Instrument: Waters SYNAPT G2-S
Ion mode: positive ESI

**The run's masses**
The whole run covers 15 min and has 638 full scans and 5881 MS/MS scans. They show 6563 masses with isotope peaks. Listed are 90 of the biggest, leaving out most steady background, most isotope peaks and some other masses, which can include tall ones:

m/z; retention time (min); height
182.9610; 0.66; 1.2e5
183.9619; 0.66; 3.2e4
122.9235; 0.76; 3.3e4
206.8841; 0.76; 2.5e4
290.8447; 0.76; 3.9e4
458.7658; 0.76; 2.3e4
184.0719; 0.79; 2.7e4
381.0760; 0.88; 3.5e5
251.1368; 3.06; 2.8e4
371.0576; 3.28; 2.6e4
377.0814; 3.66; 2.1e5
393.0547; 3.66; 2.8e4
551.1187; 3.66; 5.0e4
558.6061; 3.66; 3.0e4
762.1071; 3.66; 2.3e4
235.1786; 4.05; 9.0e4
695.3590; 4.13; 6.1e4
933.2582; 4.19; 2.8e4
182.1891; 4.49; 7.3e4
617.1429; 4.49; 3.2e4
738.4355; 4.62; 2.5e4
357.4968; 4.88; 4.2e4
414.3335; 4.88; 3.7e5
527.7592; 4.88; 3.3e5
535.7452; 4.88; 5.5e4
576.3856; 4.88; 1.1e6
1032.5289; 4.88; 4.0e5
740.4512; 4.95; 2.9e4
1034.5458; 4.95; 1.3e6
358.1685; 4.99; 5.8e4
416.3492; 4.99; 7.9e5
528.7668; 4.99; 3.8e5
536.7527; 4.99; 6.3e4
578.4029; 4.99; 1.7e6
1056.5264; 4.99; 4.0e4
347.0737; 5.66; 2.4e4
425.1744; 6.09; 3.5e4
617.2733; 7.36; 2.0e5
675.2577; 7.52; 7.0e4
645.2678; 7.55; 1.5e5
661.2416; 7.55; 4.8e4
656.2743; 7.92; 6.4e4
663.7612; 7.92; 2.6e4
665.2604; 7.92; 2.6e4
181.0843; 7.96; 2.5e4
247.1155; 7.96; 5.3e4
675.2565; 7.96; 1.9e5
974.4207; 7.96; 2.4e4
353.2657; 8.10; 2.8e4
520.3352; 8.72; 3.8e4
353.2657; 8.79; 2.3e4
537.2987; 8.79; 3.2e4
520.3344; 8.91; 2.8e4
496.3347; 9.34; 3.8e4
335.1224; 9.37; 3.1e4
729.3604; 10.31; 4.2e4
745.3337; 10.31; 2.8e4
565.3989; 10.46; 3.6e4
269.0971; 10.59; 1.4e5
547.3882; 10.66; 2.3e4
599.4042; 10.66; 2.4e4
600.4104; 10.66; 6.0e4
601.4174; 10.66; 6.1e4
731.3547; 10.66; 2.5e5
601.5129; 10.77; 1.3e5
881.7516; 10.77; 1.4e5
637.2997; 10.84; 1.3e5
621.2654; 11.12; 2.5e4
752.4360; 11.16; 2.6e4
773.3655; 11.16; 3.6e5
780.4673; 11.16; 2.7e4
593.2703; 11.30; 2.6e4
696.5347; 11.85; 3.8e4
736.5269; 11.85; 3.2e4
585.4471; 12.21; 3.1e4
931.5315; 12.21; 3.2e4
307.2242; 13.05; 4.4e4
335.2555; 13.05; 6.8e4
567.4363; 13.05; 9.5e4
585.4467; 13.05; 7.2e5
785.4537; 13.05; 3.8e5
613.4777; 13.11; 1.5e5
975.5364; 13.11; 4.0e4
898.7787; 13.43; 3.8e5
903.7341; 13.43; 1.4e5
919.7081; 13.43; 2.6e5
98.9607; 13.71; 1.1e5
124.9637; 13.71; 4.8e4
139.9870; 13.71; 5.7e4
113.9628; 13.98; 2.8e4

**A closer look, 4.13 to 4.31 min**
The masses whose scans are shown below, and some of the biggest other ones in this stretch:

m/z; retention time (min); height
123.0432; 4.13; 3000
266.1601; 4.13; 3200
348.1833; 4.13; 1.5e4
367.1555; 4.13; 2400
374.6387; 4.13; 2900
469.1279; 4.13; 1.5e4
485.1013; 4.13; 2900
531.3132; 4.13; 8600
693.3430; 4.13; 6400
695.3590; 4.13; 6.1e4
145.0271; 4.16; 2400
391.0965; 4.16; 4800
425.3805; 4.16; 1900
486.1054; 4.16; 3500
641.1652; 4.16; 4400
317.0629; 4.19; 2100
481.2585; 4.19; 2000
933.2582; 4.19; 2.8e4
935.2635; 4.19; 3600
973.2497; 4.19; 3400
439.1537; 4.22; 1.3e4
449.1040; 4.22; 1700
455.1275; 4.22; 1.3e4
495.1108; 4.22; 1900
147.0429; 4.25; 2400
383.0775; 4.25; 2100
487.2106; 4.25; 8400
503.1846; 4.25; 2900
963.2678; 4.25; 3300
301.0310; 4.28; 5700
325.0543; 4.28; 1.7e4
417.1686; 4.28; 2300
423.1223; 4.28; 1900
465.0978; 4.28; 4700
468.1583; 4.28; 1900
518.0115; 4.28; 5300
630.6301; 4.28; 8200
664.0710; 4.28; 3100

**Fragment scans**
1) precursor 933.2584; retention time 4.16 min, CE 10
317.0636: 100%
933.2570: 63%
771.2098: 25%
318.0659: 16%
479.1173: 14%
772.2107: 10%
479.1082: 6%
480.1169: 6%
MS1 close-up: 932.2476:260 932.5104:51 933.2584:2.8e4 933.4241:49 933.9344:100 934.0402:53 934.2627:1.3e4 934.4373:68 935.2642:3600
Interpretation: [M]+, C43H49O23, OC1C(OCC2OC(Oc3cc4c(OC5OC(CO)C(O)C(O)C5O)cc(O)cc4[o+]c3-c3cc(O)c(O)c(OC)c3)C(O)C(O)C2O)OC(C)C(OC(=O)C=Cc2ccc(O)cc2)C1O, Petunidin-3-coumaroyl rutinoside-5-glucoside [level 2] Isomers are not excluded. Belongs to Phenylpropanoids and polyketides / Flavonoids.
Peaks:
- 317.0636 C16H13O7+
- 479.1173 C22H23O12+
- 771.2098 C37H39O18+ (C6H10O5 lost)

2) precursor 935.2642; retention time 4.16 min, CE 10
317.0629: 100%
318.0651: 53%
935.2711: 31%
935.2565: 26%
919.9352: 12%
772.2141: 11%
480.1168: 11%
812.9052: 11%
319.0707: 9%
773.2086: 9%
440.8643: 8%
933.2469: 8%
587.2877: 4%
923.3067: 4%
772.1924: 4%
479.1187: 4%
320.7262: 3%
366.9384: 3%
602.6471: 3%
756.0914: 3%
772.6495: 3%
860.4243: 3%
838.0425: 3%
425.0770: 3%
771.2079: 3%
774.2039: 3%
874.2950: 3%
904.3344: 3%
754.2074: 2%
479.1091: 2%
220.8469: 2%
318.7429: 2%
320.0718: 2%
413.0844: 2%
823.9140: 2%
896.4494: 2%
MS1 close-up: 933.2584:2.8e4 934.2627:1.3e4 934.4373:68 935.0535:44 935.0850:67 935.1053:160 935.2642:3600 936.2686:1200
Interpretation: [M]+ of C43H49O23; probably Petunidin-3-coumaroyl rutinoside-5-glucoside, COc1cc(-c2[o+]c3cc(O)cc(OC4OC(CO)C(O)C(O)C4O)c3cc2OC2OC(COC3OC(C)C(OC(=O)C=Cc4ccc(O)cc4)C(O)C3O)C(O)C(O)C2O)cc(O)c1O or a near isomer. Likely class: Flavonoids. The selected precursor is its M+2 isotope peak.

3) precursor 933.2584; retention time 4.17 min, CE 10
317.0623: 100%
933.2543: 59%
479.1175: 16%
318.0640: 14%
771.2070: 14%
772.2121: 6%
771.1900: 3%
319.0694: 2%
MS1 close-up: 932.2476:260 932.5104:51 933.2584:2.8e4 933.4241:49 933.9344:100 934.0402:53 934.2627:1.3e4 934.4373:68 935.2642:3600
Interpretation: Petunidin-3-coumaroyl rutinoside-5-glucoside, C43H49O23, [M]+, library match (level 2). SMILES C(OC1OC(C)C(OC(=O)C=Cc2ccc(O)cc2)C(O)C1O)C1OC(Oc2cc3c(OC4OC(CO)C(O)C(O)C4O)cc(O)cc3[o+]c2-c2cc(O)c(O)c(OC)c2)C(O)C(O)C1O A positional isomer or stereoisomer could give the same spectrum. Compound class: Phenylpropanoids and polyketides > Flavonoids.
Peaks:
- 317.0623 C16H13O7+
- 479.1175 C22H23O12+
- 933.2543 precursor

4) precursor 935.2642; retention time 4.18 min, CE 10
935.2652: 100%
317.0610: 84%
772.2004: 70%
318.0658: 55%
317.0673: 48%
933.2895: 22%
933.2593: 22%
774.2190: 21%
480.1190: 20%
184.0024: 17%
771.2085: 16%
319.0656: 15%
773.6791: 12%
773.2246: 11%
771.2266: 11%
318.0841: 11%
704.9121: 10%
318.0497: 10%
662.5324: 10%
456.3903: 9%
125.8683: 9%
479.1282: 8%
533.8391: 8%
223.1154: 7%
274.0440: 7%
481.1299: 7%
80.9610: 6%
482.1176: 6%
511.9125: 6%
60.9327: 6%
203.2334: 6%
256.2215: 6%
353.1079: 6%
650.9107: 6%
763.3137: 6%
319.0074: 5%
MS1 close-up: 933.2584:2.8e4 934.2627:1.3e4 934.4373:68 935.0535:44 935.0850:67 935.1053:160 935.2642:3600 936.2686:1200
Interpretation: Composition C43H49O23+; not identified further. Likely class: Flavonoids. The selected precursor is its M+2 isotope peak.

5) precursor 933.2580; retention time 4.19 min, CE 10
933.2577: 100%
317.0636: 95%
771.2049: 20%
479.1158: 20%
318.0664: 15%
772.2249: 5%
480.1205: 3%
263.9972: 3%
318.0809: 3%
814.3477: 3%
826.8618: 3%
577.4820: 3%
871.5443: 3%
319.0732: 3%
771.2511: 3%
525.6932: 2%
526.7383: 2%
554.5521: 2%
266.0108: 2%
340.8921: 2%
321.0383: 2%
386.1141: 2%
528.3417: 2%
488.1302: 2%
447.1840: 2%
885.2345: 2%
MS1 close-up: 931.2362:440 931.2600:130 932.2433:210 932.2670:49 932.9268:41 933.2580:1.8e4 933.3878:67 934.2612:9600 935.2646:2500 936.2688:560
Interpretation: Formula C43H49O23, ion [M]+. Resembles Petunidin-3-coumaroyl rutinoside-5-glucoside (COc1cc(-c2[o+]c3cc(O)cc(OC4OC(CO)C(O)C(O)C4O)c3cc2OC2OC(COC3OC(C)C(OC(=O)C=Cc4ccc(O)cc4)C(O)C3O)C(O)C(O)C2O)cc(O)c1O) but not peak for peak; possibly an isomer.
Peaks:
- 317.0636 C16H13O7+
- 479.1158 C22H23O12+
- 933.2577 precursor

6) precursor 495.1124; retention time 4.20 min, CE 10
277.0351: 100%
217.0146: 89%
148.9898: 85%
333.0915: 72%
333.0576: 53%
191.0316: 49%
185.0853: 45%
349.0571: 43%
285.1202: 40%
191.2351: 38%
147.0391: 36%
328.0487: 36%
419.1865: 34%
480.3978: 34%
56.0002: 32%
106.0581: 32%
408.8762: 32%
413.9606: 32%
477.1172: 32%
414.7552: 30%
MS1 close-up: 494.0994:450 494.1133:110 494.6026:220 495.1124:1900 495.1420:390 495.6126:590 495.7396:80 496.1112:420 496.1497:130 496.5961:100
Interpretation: Likely multiply charged ion. Another ion of the same compound would help confirm this.

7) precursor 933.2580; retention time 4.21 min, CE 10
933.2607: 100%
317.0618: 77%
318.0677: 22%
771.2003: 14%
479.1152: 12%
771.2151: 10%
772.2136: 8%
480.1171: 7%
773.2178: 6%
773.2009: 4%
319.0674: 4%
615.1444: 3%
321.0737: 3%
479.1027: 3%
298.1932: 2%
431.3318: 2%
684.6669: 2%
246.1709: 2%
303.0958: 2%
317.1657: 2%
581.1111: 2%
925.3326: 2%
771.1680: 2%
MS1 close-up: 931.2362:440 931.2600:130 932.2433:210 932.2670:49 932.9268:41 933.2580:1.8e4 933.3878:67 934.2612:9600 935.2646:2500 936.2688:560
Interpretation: C43H49O23, [M]+: Petunidin-3-coumaroyl rutinoside-5-glucoside or an isomer (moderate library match). COc1cc(-c2[o+]c3cc(O)cc(OC4OC(CO)C(O)C(O)C4O)c3cc2OC2OC(COC3OC(C)C(OC(=O)C=Cc4ccc(O)cc4)C(O)C3O)C(O)C(O)C2O)cc(O)c1O. Class: Flavonoids.
Peaks:
- 479.1152 C22H23O12+
- 772.2136 C37H40O18+•
- 933.2607 precursor

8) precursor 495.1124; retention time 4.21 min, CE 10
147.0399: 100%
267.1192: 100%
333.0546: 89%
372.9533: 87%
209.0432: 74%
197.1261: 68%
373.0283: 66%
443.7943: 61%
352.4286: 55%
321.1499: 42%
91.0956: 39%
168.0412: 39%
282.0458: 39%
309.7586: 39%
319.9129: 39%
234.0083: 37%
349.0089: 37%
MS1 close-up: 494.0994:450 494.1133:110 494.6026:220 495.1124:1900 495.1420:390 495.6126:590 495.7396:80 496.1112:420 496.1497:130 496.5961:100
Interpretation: Likely multiply charged ion. Another ion of the same compound would help confirm this.

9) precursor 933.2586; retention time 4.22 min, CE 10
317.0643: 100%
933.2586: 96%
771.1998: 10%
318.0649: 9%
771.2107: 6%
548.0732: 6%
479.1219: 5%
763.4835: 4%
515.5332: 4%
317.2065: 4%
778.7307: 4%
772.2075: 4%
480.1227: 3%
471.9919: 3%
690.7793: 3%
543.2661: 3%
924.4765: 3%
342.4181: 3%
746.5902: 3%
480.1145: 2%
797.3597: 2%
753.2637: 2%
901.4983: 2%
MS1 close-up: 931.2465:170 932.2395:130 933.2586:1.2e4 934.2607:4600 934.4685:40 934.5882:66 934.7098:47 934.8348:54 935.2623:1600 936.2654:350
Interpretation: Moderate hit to Petunidin-3-coumaroyl rutinoside-5-glucoside, COc1cc(-c2[o+]c3cc(O)cc(OC4OC(CO)C(O)C(O)C4O)c3cc2OC2OC(COC3OC(C)C(OC(=O)C=Cc4ccc(O)cc4)C(O)C3O)C(O)C(O)C2O)cc(O)c1O; C43H49O23 as [M]+. The formula is firmer than the structure.
Peaks:
- 317.0643 C16H13O7+
- 479.1219 C15H27O17+
- 771.2107 C37H39O18+ (C6H10O5 lost)
- 933.2586 precursor

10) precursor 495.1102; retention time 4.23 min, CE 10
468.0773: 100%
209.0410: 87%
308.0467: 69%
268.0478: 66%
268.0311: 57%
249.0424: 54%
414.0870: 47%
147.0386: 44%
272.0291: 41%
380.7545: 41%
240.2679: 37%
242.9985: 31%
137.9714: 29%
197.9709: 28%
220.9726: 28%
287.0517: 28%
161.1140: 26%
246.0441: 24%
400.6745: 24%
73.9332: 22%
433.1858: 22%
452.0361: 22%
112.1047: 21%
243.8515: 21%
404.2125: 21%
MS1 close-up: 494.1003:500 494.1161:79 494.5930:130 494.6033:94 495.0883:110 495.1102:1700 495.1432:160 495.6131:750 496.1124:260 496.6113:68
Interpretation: Likely multiply charged ion. Another ion of the same compound would help confirm this.

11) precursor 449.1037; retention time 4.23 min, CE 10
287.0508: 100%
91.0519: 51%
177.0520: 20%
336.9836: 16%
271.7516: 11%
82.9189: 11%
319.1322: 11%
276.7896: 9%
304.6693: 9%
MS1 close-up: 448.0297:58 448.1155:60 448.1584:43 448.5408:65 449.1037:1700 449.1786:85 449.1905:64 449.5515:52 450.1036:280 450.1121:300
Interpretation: Tentative composition C21H21O11+. This scan alone may not settle the call. Much of the strong signal is not assigned to this ion.

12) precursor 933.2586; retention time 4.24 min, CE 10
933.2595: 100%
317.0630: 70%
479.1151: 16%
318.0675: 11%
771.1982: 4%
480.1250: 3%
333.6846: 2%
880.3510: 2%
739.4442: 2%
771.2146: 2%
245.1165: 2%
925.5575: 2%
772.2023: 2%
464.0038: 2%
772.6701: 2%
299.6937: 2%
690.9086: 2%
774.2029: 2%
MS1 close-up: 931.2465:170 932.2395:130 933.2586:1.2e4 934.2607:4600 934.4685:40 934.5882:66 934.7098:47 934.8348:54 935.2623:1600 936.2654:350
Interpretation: [M]+ of C43H49O23; probably Petunidin-3-coumaroyl rutinoside-5-glucoside, COc1cc(-c2[o+]c3cc(O)cc(OC4OC(CO)C(O)C(O)C4O)c3cc2OC2OC(COC3OC(C)C(OC(=O)C=Cc4ccc(O)cc4)C(O)C3O)C(O)C(O)C2O)cc(O)c1O or a near isomer. Likely class: Flavonoids.
Peaks:
- 317.0630 C16H13O7+
- 479.1151 C22H23O12+
- 771.1982 C33H39O21+ (C10H10O2 lost)
- 933.2595 precursor

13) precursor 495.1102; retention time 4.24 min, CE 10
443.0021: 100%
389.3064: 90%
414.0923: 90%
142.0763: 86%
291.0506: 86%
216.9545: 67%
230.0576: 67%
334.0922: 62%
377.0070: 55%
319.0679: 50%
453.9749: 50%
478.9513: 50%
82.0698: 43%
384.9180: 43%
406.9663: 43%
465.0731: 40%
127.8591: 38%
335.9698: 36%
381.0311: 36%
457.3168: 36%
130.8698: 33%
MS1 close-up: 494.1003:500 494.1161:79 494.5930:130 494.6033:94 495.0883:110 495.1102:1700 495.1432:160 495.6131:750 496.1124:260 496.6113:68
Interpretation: Likely multiply charged ion. Another ion of the same compound would help confirm this.

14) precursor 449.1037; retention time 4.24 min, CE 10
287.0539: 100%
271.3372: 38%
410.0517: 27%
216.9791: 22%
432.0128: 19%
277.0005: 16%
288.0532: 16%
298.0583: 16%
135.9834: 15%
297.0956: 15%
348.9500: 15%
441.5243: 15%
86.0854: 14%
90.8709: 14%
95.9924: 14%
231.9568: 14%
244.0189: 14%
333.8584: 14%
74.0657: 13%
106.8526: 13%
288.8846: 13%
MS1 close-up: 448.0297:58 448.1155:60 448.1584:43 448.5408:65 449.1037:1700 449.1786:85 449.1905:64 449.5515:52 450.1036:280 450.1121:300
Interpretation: Tentative composition C21H21O11+. Much of the strong signal is not assigned to this ion.

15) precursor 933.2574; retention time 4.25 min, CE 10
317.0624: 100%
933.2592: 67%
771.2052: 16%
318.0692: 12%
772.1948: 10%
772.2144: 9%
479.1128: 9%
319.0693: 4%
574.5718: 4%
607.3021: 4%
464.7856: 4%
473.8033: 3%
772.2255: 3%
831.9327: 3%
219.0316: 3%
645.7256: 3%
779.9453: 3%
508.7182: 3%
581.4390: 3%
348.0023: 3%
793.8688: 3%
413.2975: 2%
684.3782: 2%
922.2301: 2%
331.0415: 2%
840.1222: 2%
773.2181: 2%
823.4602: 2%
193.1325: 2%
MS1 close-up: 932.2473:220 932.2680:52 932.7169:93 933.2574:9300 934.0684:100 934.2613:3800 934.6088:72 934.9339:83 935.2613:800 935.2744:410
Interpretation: Level 3: C43H49O23 | [M]+ | Petunidin-3-coumaroyl rutinoside-5-glucoside or isomer | COc1cc(-c2[o+]c3cc(O)cc(OC4OC(CO)C(O)C(O)C4O)c3cc2OC2OC(COC3OC(C)C(OC(=O)C=Cc4ccc(O)cc4)C(O)C3O)C(O)C(O)C2O)cc(O)c1O. Class: Phenylpropanoids and polyketides > Flavonoids.
Peaks:
- 317.0624 C16H13O7+
- 479.1128 C29H19O7+
- 933.2592 precursor

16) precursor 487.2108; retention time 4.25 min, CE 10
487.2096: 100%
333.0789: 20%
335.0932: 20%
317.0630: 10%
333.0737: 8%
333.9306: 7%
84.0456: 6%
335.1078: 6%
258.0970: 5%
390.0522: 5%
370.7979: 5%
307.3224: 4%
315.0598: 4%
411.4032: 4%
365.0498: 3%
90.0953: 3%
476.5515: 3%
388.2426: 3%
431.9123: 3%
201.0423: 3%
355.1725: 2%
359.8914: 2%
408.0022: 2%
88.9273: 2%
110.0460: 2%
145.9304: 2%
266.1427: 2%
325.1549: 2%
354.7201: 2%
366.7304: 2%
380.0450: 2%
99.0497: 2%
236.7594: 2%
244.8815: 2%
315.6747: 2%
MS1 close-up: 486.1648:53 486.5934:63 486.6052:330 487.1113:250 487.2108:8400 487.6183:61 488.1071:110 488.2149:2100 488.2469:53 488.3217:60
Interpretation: Tentative composition C21H36NaO11+. This spectrum alone may not be enough to confirm it.

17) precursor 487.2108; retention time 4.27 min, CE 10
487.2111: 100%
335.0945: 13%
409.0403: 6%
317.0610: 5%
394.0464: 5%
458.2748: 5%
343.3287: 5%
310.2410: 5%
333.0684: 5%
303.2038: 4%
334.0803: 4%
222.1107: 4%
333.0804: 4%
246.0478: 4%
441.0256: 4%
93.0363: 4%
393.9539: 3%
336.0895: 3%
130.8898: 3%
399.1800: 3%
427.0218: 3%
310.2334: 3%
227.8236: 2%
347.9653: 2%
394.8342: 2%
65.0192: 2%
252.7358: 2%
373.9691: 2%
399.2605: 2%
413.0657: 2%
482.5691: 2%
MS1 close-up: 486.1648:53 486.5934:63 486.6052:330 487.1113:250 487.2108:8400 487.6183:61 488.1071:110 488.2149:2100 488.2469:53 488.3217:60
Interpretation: Tentative composition C21H36NaO11+.

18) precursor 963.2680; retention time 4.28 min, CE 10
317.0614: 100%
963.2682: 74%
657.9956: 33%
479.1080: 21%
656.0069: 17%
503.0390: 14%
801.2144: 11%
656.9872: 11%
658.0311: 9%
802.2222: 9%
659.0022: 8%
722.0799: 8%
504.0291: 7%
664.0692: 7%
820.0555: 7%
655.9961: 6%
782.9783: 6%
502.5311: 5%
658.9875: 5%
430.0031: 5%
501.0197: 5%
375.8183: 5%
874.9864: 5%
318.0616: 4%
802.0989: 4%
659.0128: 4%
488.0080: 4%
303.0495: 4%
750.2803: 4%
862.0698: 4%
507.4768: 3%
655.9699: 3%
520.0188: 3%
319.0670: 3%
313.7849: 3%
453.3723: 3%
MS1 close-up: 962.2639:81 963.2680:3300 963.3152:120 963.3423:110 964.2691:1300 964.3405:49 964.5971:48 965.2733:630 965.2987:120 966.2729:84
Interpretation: Tentative composition C44H51O24+. This scan alone may not settle the call.

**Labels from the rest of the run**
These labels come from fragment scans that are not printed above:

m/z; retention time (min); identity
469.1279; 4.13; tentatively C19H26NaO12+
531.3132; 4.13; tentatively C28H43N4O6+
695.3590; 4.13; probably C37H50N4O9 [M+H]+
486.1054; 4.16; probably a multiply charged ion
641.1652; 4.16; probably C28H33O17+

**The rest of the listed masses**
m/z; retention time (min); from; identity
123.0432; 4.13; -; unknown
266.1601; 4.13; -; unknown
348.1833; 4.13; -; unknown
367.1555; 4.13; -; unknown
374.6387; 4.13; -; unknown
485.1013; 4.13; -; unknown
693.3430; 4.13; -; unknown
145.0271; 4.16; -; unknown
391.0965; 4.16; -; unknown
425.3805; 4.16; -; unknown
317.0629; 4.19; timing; probably an in-source fragment of the molecule that gives 933.2582 (putatively Petunidin-3-coumaroyl rutinoside-5-glucoside or an isomer)
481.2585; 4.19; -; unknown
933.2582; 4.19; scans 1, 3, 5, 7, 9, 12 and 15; putatively Petunidin-3-coumaroyl rutinoside-5-glucoside or an isomer, C43H49O23 [M]+
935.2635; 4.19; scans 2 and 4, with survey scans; probably an isotope peak of 933.2582
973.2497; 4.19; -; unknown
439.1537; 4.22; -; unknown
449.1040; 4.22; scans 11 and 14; tentatively C21H21O11+ (the spectrum may be mixed)
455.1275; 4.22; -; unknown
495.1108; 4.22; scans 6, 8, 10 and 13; probably a multiply charged ion
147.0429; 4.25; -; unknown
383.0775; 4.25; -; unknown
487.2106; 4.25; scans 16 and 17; tentatively C21H36NaO11+
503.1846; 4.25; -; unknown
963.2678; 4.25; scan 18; tentatively C44H51O24+
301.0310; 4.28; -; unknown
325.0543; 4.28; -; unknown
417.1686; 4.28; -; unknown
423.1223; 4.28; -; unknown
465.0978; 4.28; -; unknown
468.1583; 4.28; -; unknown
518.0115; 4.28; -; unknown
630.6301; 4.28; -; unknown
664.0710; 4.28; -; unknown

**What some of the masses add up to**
- At 4.19 min, 2 masses probably come from one molecule, putatively Petunidin-3-coumaroyl rutinoside-5-glucoside or an isomer (C43H49O23): 933.2582 [M]+ and 317.0629 fragment.